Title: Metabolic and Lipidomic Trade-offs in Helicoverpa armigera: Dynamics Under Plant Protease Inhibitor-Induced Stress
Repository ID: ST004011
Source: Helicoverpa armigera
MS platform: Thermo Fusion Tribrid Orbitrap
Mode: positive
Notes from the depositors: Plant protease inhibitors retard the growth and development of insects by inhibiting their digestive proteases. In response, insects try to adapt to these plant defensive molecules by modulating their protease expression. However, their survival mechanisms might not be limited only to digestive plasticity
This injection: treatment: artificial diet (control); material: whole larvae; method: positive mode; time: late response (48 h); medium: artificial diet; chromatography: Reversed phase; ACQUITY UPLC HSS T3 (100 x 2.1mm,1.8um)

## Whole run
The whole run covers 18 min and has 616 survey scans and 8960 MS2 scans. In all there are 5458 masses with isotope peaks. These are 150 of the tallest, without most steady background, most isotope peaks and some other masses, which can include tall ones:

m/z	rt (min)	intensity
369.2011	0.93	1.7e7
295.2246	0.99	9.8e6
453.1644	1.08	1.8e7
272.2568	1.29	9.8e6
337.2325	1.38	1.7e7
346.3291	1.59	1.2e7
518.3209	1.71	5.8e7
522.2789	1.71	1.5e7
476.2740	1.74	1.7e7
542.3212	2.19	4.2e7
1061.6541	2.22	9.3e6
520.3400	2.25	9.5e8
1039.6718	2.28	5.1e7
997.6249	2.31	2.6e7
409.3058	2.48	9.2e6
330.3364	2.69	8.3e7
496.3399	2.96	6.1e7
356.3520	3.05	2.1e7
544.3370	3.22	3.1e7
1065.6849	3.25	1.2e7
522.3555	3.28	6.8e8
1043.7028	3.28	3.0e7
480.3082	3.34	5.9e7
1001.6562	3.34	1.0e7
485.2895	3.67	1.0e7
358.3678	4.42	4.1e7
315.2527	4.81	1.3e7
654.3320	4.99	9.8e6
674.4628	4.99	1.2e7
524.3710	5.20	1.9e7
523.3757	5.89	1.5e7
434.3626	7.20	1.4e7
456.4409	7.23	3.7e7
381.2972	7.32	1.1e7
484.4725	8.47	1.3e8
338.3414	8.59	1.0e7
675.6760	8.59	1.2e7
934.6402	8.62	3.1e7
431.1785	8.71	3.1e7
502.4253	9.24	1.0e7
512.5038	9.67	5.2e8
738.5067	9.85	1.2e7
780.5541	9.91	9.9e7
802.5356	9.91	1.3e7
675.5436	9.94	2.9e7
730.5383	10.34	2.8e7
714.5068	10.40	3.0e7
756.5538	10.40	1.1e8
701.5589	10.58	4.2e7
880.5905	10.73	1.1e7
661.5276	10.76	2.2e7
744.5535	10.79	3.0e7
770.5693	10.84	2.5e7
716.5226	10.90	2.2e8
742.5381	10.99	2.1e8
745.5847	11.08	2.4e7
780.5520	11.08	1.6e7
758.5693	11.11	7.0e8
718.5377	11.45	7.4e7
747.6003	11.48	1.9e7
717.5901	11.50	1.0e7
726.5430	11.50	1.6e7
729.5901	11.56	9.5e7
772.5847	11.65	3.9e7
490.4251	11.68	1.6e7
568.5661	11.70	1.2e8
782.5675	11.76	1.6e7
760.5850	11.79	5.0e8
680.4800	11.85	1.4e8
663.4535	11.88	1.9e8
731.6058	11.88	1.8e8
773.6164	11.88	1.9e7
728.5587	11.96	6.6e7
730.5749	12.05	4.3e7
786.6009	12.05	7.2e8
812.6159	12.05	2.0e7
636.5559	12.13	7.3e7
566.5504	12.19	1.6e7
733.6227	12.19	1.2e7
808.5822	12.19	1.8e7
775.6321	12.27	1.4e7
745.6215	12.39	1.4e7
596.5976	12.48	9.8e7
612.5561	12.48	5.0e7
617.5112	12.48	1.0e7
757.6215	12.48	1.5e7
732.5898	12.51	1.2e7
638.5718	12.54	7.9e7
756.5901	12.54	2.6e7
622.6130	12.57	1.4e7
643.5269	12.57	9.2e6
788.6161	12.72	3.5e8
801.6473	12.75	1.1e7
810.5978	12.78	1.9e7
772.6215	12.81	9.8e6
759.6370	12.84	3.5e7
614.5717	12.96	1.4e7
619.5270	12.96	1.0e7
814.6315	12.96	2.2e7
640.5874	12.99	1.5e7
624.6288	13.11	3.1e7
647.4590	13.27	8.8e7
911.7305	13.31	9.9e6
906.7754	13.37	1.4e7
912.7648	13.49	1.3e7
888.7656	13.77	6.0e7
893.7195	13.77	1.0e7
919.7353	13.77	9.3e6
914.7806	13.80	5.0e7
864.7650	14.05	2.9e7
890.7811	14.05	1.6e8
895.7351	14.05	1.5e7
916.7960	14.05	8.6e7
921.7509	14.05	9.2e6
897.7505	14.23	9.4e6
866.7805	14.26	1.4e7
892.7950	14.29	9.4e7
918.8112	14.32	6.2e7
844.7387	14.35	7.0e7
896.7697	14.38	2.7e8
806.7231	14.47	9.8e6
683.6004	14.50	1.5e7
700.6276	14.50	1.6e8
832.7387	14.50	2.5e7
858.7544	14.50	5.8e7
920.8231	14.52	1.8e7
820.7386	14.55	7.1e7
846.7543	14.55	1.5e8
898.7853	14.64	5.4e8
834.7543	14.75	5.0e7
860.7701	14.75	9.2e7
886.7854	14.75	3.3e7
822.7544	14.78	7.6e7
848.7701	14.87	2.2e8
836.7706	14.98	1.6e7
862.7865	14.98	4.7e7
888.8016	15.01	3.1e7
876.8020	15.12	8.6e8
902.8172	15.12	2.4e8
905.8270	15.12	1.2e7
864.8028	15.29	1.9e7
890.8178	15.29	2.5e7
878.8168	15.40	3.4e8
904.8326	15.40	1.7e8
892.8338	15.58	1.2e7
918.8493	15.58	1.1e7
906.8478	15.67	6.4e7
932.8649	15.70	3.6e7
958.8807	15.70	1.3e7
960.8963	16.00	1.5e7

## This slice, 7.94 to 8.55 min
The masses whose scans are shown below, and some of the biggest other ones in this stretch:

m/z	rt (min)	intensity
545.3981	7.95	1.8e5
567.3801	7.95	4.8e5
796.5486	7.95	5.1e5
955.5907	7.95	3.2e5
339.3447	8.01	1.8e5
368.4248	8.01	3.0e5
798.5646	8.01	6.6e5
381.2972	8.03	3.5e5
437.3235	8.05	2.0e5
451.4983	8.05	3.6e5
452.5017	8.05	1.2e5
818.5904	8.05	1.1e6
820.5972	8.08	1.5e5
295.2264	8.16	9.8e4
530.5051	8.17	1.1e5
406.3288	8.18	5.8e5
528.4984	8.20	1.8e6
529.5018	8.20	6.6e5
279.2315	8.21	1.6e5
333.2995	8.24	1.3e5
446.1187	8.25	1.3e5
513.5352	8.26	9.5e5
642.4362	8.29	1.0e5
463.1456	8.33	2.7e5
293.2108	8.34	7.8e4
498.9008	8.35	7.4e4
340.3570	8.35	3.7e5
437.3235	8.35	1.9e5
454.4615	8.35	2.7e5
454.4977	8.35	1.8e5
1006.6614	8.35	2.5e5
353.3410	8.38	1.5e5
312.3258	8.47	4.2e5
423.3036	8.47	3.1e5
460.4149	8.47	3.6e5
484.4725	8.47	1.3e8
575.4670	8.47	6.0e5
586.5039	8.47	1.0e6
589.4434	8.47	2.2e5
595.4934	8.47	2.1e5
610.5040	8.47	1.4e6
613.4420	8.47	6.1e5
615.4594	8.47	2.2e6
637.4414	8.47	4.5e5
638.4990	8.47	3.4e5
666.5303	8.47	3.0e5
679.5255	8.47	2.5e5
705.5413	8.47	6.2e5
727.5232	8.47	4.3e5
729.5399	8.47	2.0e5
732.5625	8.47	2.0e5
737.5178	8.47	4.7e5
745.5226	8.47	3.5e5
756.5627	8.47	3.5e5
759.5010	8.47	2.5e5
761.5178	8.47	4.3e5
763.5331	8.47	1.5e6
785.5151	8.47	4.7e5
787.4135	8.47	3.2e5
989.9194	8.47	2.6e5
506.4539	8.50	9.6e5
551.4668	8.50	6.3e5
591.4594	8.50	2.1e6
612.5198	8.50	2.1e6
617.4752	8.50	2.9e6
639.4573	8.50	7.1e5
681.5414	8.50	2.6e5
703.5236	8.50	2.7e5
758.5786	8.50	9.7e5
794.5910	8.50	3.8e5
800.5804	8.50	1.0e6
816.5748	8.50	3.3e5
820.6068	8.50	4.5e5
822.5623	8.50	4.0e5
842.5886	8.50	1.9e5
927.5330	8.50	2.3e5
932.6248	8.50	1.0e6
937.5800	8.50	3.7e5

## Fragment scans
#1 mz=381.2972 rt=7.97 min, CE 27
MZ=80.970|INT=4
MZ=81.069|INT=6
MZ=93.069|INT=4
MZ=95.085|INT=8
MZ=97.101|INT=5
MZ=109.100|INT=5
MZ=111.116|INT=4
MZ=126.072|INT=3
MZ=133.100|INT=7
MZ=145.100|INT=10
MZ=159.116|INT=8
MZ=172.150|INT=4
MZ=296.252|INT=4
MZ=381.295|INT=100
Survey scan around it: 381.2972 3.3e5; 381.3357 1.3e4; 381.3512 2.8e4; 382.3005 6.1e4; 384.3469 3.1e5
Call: Probably MG 18:0, C21H42O4, as [M+Na]+. Another ion of the same compound would help confirm this.
Assigned peaks:
  81.069 = C6H9+
  93.069 = C7H9+
  95.085 = C7H11+
  97.101 = C7H13+
  109.100 = C8H13+
  111.116 = C8H15+
  133.100 = C10H13+
  145.100 = C11H13+
  159.116 = C12H15+
  381.295 = precursor

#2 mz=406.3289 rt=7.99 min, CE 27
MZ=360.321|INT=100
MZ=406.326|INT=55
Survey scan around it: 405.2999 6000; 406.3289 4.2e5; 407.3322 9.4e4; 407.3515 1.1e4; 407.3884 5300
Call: The ion is C23H45NNaO3+. A better scan would help confirm this.
Possible structures for C23H45NO3 [M+Na]+ (probability):
  Serinolamide A, CCCCCCCCCCCCCC=CCCC(=O)N(C)C(CO)COC 0.19
  11-(dodecanoylamino)undecanoic acid, CCCCCCCCCCCC(=O)NCCCCCCCCCCC(=O)O 0.03
  something else 0.78
Assigned peaks:
  360.321 = C22H43NNaO+ (loss of CH2O2)
  406.326 = precursor

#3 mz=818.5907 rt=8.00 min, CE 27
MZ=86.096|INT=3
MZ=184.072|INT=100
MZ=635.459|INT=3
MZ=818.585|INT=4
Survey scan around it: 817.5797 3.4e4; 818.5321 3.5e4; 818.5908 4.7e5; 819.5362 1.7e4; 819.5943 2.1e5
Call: Probably PC 36:2;O2, C44H84NO10P, as [M+H]+.
Assigned peaks:
  184.072 = C5H15NO4P+
  818.585 = precursor

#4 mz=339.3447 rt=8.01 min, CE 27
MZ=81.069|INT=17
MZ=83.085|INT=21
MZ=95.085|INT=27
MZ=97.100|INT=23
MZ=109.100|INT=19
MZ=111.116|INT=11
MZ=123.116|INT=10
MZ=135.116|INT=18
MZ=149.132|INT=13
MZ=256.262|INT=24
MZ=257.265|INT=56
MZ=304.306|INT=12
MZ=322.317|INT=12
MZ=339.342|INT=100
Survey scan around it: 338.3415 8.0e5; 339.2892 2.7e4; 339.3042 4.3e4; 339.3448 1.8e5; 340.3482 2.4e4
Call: The ion is C22H44NO+. The selected precursor is its M+1 isotope peak.

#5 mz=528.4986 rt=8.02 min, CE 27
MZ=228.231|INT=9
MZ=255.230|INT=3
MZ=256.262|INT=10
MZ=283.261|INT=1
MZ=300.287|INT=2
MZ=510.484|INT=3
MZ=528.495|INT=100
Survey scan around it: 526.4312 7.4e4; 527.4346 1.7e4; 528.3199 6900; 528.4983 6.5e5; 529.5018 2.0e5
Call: C32H66NO4+; most likely C32H65NO4 as [M+H]+. No structure assigned. Likely class: Sphingolipids.
Assigned peaks:
  228.231 = C14H30NO+
  255.230 = C16H31O2+
  256.262 = C16H34NO+
  283.261 = C18H35O2+
  300.287 = C18H38NO2+
  510.484 = C32H64NO3+ (loss of H2O)
  528.495 = precursor

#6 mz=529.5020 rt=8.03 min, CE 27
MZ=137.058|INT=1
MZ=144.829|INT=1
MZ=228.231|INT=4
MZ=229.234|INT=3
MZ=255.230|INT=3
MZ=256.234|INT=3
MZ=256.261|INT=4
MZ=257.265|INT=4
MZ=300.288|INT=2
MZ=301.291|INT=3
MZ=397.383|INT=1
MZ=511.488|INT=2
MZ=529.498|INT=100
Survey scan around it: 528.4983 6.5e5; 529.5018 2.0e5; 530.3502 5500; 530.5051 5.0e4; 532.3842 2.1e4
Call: The ion is C32H66NO4+. The selected precursor is its M+1 isotope peak.

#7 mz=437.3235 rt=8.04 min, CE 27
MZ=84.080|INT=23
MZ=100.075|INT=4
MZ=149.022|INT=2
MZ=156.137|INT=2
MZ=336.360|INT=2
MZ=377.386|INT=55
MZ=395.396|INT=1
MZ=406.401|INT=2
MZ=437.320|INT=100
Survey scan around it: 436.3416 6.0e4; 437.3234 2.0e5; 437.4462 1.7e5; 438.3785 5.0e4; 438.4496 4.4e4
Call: Small ions: 100.075 C5H10NO+, 84.080 C5H10N+. Often a marker: 84.080 (lysine or pipecolate immonium); isomers are possible. No formula scored well. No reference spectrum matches.

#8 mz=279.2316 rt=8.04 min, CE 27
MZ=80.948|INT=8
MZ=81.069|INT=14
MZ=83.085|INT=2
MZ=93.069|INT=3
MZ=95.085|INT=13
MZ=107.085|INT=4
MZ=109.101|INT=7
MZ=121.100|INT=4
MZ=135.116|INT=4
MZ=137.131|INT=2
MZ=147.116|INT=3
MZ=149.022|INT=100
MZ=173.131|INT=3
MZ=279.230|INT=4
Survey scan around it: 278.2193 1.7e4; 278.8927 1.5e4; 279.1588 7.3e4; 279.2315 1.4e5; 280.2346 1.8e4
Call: The ion is C18H31O2+. Much of the strong signal is not assigned to this ion.

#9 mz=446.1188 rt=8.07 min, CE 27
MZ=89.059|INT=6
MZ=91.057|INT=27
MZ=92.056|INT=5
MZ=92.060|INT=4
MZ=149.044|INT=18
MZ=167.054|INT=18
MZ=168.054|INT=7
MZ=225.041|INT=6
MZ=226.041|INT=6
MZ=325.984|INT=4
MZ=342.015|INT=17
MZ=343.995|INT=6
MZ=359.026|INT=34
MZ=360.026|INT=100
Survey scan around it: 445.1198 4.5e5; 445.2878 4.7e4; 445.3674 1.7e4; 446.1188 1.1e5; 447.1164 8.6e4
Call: Reads as siloxane background ion. A better scan would help confirm this.

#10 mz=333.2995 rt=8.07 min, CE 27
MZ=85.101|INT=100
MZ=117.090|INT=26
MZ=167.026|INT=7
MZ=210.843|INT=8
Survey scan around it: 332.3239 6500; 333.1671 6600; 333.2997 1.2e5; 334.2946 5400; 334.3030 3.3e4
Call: Best ion formula, uncertain: C19H41O4+.
Possible structures for C19H40O4 [M+H]+ (probability):
  2-[2-[2-(2-propylheptoxy)propoxy]propoxy]propan-1-ol, CCCCCC(CCC)COC(C)COC(C)COC(C)CO 0.08
  2-[2-(2-decoxypropoxy)propoxy]propan-1-ol, CCCCCCCCCCOC(C)COC(C)COC(C)CO 0.06
  2-[2-(2-tridecoxyethoxy)ethoxy]ethanol, CCCCCCCCCCCCCOCCOCCOCCO 0.04
  something else 0.82
Assigned peaks:
  85.101 = C6H13+
  117.090 = C6H13O2+

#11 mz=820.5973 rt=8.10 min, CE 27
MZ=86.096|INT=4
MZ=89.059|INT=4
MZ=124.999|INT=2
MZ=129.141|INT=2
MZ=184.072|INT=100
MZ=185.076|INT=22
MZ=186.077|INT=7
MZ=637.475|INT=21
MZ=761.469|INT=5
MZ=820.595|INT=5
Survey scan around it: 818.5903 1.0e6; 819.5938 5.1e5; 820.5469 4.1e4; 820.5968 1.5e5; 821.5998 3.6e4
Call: A weak lead: PC 36:2;O2, C44H84NO10P, [M+H]+. The selected precursor is its M+2 isotope peak.

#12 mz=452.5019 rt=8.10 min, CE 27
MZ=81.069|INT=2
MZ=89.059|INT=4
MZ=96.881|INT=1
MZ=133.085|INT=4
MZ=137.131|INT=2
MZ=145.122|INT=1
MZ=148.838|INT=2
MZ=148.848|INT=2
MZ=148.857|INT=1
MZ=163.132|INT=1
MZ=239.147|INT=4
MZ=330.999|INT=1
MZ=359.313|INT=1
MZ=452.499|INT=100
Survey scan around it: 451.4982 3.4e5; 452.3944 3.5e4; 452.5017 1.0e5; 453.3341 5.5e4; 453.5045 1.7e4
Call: Small ions: 163.132 C8H19O3+, 145.122 C8H17O2+, 137.131 C10H17+, 133.085 C6H13O3+, 89.059 C4H9O2+, 81.069 C6H9+. Often a marker: 133.085 (polyethylene glycol unit), 89.059 (polyethylene glycol unit); isomers are possible. No formula scored well. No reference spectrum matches.

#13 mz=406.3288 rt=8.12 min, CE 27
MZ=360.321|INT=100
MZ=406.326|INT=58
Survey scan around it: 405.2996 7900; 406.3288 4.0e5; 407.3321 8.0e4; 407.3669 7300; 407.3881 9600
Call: The ion is C23H45NNaO3+. A better scan would help confirm this.
Possible structures for C23H45NO3 [M+Na]+ (probability):
  Serinolamide A, CCCCCCCCCCCCCC=CCCC(=O)N(C)C(CO)COC 0.19
  11-(dodecanoylamino)undecanoic acid, CCCCCCCCCCCC(=O)NCCCCCCCCCCC(=O)O 0.03
  something else 0.78
Assigned peaks:
  360.321 = C22H43NNaO+ (loss of CH2O2)
  406.326 = precursor

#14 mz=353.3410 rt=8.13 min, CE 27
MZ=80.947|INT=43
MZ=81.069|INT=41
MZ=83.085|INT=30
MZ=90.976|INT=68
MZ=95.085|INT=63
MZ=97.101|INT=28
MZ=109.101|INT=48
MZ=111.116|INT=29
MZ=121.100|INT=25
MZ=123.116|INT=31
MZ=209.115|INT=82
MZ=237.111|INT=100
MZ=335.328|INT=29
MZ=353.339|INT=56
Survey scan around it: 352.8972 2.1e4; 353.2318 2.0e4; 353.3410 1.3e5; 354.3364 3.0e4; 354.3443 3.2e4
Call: C23H45O2+; most likely C23H44O2 as [M+H]+. No structure assigned.
Possible structures for C23H44O2 [M+H]+ (probability):
  tricosane-2,21-dione, CCC(=O)CCCCCCCCCCCCCCCCCCC(C)=O 0.11
  something else 0.89
Assigned peaks:
  81.069 = C6H9+
  83.085 = C6H11+
  95.085 = C7H11+
  97.101 = C7H13+
  109.101 = C8H13+
  111.116 = C8H15+
  121.100 = C9H13+
  123.116 = C9H15+
  335.328 = C23H43O+ (loss of H2O)
  353.339 = precursor

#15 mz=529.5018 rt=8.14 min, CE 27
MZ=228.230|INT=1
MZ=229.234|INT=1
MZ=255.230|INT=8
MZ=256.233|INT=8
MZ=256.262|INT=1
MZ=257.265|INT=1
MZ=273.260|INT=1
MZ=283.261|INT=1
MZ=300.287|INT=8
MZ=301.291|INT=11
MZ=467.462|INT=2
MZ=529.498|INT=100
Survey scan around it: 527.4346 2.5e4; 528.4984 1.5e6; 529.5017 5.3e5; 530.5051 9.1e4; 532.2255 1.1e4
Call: The ion is C32H66NO4+. The selected precursor is its M+1 isotope peak.

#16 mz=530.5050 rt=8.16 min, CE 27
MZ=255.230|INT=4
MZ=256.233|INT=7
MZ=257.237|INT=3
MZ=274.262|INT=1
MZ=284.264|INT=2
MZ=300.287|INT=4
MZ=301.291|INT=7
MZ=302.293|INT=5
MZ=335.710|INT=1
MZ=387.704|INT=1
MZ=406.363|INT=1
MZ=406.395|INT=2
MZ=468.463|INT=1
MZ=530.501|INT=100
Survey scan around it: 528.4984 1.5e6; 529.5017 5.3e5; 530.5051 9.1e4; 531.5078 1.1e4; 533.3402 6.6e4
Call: Best ion formula, uncertain: C32H66NO4+. The selected precursor is its M+2 isotope peak.

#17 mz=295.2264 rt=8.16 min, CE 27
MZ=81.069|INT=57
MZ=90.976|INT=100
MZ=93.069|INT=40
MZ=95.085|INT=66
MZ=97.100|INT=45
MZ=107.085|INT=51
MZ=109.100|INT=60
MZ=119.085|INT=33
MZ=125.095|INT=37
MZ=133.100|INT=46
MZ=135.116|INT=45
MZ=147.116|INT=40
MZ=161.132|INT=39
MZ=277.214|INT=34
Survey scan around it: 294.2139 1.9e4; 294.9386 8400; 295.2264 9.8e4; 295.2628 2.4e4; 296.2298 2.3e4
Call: The ion is C18H31O3+.
Assigned peaks:
  81.069 = C6H9+
  93.069 = C7H9+
  95.085 = C7H11+
  97.100 = C7H13+
  107.085 = C8H11+
  109.100 = C8H13+
  119.085 = C9H11+
  125.095 = C8H13O+
  133.100 = C10H13+
  135.116 = C10H15+
  147.116 = C11H15+
  161.132 = C12H17+
  277.214 = C18H29O2+ (loss of H2O)

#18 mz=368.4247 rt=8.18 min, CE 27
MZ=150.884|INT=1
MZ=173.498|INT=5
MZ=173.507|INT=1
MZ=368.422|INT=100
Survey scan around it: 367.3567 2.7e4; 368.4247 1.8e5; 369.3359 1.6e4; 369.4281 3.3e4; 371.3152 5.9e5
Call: Best ion formula, uncertain: C25H54N+. A better scan would help confirm this.

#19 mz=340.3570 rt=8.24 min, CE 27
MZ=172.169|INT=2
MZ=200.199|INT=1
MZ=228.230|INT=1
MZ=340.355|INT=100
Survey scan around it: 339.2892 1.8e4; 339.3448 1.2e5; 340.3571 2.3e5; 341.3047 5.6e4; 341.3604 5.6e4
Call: Tentatively N-octyltetradecanamide, CCCCCCCCCCCCCC(=O)NCCCCCCCC or a related isomer (C22H45NO, [M+H]+).
Possible structures for C22H45NO [M+H]+ (probability):
  N-octyltetradecanamide, CCCCCCCCCCCCCC(=O)NCCCCCCCC 0.41
  N-decyldodecanamide, CCCCCCCCCCCC(=O)NCCCCCCCCCC 0.04
  something else 0.55
Assigned peaks:
  172.169 = C10H22NO+
  200.199 = C12H26NO+
  228.230 = C14H30NO+
  340.355 = precursor

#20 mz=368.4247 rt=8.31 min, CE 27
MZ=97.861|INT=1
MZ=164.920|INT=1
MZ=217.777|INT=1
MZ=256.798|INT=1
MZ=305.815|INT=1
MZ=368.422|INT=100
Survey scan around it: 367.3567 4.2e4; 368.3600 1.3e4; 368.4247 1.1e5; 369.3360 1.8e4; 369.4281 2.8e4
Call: Best ion formula, uncertain: C25H54N+.

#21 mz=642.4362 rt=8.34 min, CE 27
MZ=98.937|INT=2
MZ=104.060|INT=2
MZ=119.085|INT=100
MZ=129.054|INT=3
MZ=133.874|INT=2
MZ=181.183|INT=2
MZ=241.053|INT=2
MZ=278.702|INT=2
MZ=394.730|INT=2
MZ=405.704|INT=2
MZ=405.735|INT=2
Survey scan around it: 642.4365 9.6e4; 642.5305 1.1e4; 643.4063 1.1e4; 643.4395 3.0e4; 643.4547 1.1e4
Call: Small ions: 119.085 C9H11+. Candidate ion formulas, none certain: C38H60NO7+, score 0.28; C31H65NO10P+, score 0.13. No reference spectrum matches.

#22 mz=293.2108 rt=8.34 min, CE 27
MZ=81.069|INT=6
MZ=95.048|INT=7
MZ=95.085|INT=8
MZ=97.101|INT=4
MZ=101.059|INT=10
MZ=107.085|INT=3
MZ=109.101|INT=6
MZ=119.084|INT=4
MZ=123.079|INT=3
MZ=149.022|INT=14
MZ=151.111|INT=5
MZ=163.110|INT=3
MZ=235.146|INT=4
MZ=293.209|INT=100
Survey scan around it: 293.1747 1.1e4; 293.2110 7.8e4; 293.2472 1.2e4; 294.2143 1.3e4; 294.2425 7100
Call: Best ion formula, uncertain: C18H29O3+.
Assigned peaks:
  81.069 = C6H9+
  95.048 = C6H7O+
  95.085 = C7H11+
  97.101 = C7H13+
  101.059 = C5H9O2+
  107.085 = C8H11+
  109.101 = C8H13+
  119.084 = C9H11+
  123.079 = C8H11O+
  151.111 = C10H15O+
  163.110 = C11H15O+
  293.209 = precursor

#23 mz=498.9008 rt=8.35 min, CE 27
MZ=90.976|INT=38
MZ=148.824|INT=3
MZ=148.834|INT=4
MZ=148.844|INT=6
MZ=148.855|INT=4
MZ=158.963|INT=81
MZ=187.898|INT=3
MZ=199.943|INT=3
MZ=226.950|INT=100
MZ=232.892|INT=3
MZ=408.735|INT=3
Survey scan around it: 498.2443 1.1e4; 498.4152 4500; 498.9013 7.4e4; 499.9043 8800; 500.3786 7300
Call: Reads as salt cluster ion.

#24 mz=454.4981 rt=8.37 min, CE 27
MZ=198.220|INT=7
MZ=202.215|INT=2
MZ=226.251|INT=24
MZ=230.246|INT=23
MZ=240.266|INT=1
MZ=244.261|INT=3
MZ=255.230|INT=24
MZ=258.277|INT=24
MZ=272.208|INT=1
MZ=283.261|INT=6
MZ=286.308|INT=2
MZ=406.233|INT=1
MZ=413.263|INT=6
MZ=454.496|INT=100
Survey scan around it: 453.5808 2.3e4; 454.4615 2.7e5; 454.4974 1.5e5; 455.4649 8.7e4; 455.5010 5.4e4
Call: Best ion formula, uncertain: C30H64NO+. The spectrum may be mixed.
Possible structures for C30H63NO [M+H]+ (probability):
  N-hexadecyl-N-tetradecylhydroxylamine, CCCCCCCCCCCCCCCCN(O)CCCCCCCCCCCCCC 0.06
  CCCCCCCCCCCCCCC[NH+]([O-])CCCCCCCCCCCCCCC (in silico) 0.05
  something else 0.89
Assigned peaks:
  198.220 = C13H28N+
  202.215 = C12H28NO+
  226.251 = C15H32N+
  230.246 = C14H32NO+
  240.266 = C16H34N+
  244.261 = C15H34NO+
  258.277 = C16H36NO+
  286.308 = C18H40NO+
  454.496 = precursor

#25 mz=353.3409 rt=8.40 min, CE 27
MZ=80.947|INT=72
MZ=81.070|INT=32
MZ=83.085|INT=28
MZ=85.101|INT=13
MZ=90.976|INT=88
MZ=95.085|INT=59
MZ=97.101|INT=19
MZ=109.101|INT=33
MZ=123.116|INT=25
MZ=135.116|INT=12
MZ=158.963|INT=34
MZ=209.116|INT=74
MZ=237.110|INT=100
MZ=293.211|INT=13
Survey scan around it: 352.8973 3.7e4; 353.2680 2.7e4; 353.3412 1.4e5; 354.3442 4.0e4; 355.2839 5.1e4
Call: C23H45O2+; most likely C23H44O2 as [M+H]+. No structure assigned. Much of the strong signal is not assigned to this ion.

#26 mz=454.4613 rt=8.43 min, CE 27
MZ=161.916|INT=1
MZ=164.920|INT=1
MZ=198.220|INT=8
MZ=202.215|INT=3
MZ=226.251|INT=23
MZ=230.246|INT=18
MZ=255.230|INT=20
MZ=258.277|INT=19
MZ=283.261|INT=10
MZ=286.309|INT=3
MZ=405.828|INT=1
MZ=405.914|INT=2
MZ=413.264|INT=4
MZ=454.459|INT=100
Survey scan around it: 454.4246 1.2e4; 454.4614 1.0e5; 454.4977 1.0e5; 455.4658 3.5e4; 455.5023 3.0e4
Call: Best ion formula, uncertain: C29H60NO2+. The spectrum may be mixed.
Assigned peaks:
  198.220 = C13H28N+
  202.215 = C12H28NO+
  226.251 = C15H32N+
  230.246 = C14H32NO+
  255.230 = C16H31O2+
  258.277 = C16H36NO+
  283.261 = C18H35O2+
  286.309 = C18H40NO+
  454.459 = precursor

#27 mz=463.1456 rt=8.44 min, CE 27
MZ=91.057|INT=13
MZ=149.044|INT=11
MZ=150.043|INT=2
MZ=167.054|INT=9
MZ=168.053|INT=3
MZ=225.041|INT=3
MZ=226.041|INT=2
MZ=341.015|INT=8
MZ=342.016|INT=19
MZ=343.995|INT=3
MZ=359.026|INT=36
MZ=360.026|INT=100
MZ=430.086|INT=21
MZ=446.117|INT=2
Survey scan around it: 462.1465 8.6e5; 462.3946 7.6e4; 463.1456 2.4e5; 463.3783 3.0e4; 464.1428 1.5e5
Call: Reads as siloxane background ion.

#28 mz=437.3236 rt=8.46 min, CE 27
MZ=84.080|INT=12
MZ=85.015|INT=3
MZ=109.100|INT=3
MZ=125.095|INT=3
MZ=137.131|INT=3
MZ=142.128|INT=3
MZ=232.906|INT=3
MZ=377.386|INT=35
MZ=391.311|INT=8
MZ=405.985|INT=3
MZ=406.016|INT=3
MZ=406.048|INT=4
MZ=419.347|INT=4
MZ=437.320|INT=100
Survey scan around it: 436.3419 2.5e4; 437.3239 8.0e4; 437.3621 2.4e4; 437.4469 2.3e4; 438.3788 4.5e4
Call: Small ions: 137.131 C10H17+, 125.095 C8H13O+, 109.100 C8H13+, 84.080 C5H10N+. Often a marker: 84.080 (lysine or pipecolate immonium); isomers are possible. No formula scored well. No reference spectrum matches.

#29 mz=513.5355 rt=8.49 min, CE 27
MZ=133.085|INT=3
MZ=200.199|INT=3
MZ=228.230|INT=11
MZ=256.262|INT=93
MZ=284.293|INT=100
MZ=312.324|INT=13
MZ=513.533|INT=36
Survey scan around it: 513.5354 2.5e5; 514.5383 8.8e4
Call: Candidate ion formulas, none certain: C32H69N2O2+, score 0.81. The first would be C32H68N2O2 as [M+H]+. Assuming C32H69N2O2+: fragments: 312.324 C20H42NO+, 284.293 C18H38NO+, 256.262 C16H34NO+, 228.230 C14H30NO+. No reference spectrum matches.

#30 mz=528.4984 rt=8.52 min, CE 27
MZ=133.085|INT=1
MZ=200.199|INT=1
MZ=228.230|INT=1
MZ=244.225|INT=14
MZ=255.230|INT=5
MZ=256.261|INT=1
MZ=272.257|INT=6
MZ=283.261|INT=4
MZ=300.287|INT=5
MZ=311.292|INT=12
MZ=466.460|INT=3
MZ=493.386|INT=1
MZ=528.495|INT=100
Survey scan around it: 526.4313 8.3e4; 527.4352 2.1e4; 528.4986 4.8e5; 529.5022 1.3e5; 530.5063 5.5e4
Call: Best ion formula, uncertain: C32H66NO4+. The call may need more than this one scan.
Assigned peaks:
  200.199 = C12H26NO+
  244.225 = C14H30NO2+
  255.230 = C16H31O2+
  272.257 = C16H34NO2+
  283.261 = C18H35O2+
  300.287 = C18H38NO2+
  311.292 = C20H39O2+
  466.460 = C30H60NO2+ (loss of C2H6O2)
  528.495 = precursor

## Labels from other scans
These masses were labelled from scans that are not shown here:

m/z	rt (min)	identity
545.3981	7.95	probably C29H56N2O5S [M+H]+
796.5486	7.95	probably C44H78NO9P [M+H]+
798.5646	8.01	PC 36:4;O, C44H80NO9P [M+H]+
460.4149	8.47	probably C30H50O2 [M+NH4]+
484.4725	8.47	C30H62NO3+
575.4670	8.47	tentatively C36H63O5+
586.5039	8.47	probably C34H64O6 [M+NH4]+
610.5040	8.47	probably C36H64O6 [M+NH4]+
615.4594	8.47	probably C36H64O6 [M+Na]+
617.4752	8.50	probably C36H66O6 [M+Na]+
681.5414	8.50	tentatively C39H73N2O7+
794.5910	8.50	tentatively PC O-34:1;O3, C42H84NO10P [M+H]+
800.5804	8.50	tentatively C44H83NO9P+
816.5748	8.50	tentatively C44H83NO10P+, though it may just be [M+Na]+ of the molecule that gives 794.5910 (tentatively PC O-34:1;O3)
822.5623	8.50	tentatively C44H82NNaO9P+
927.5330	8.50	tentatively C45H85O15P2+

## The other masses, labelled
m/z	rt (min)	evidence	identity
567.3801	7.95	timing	probably [M+Na]+ of the molecule that gives 545.3981 (C29H56N2O5S)
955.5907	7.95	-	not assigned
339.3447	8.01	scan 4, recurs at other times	perhaps an isotope peak of C22H44NO+ (perhaps background, or a peak's tail)
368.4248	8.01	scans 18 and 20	tentatively C25H54N+
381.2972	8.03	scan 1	likely MG 18:0, C21H42O4 [M+Na]+
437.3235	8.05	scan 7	not assigned
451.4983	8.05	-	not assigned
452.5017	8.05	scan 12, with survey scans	probably an isotope peak of 451.4983
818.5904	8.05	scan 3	likely PC 36:2;O2, C44H84NO10P [M+H]+
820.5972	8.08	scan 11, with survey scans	probably an isotope peak of 818.5904
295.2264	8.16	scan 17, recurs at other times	C18H31O3+ (perhaps background, or a peak's tail)
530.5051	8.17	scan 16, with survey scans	probably an isotope peak of 528.4984
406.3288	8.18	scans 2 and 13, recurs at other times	probably C23H45NNaO3+ (perhaps background, or a peak's tail)
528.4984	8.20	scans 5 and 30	probably C32H65NO4 [M+H]+
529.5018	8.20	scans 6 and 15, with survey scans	probably an isotope peak of 528.4984
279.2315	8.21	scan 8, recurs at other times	probably C18H31O2+ (the spectrum may be mixed) (perhaps background, or a peak's tail)
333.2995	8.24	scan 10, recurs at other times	tentatively C19H41O4+ (perhaps background, or a peak's tail)
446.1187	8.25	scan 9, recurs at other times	probably a siloxane background ion (perhaps background, or a peak's tail)
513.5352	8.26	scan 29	not assigned
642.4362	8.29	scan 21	not assigned
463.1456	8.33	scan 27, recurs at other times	probably a siloxane background ion (perhaps background, or a peak's tail)
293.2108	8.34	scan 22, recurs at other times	tentatively C18H29O3+ (perhaps background, or a peak's tail)
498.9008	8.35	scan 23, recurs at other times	probably a salt cluster ion (perhaps background, or a peak's tail)
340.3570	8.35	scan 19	tentatively N-octyltetradecanamide or an isomer, C22H45NO [M+H]+, usually a lab contaminant
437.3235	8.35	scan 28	not assigned
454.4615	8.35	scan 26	tentatively C29H60NO2+ (the spectrum may be mixed)
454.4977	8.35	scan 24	tentatively C30H64NO+ (the spectrum may be mixed)
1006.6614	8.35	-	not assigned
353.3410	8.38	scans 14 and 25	probably C23H44O2 [M+H]+
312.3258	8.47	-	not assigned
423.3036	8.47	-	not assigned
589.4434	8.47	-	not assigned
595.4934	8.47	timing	probably [M+H]+ of the molecule that gives 617.4752 (C36H66O6)
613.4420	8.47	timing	probably [M+2Na-H]+ of the molecule that gives 586.5039 (C34H64O6)
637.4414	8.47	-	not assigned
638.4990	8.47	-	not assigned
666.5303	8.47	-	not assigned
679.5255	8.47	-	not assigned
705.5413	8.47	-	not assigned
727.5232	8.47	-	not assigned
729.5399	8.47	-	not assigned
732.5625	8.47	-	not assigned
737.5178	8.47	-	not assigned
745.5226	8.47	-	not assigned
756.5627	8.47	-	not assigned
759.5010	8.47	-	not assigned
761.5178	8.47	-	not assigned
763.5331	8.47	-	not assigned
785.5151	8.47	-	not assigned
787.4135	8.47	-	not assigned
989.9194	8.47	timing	probably [2M+Na]+ of the molecule that gives 484.4725 (C30H61NO3)
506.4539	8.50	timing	probably [M+Na]+ of the molecule that gives 484.4725 (C30H61NO3)
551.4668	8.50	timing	probably [M+H-H2O]+ of the molecule that gives 586.5039 (C34H64O6)
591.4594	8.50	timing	probably [M+Na]+ of the molecule that gives 586.5039 (C34H64O6)
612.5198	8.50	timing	probably [M+NH4]+ of the molecule that gives 617.4752 (C36H66O6)
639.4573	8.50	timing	probably [M+2Na-H]+ of the molecule that gives 617.4752 (C36H66O6)
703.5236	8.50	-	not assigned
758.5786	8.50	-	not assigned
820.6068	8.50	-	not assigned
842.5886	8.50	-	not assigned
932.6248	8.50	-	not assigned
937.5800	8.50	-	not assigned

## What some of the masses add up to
- At 7.95 min, 2 masses probably come from one molecule, C29H56N2O5S: 545.3981 [M+H]+ and 567.3801 [M+Na]+.
- At 8.47 min, 4 masses probably come from one molecule, C34H64O6: 586.5039 [M+NH4]+, 591.4594 [M+Na]+, 551.4668 [M+H-H2O]+ and 613.4420 [M+2Na-H]+.
- At 8.47 min, 3 masses probably come from one molecule, C30H61NO3: 484.4725 [M+H]+, 506.4539 [M+Na]+ and 989.9194 [2M+Na]+.
- At 8.50 min, 4 masses probably come from one molecule, C36H66O6: 617.4752 [M+Na]+, 595.4934 [M+H]+, 612.5198 [M+NH4]+ and 639.4573 [M+2Na-H]+.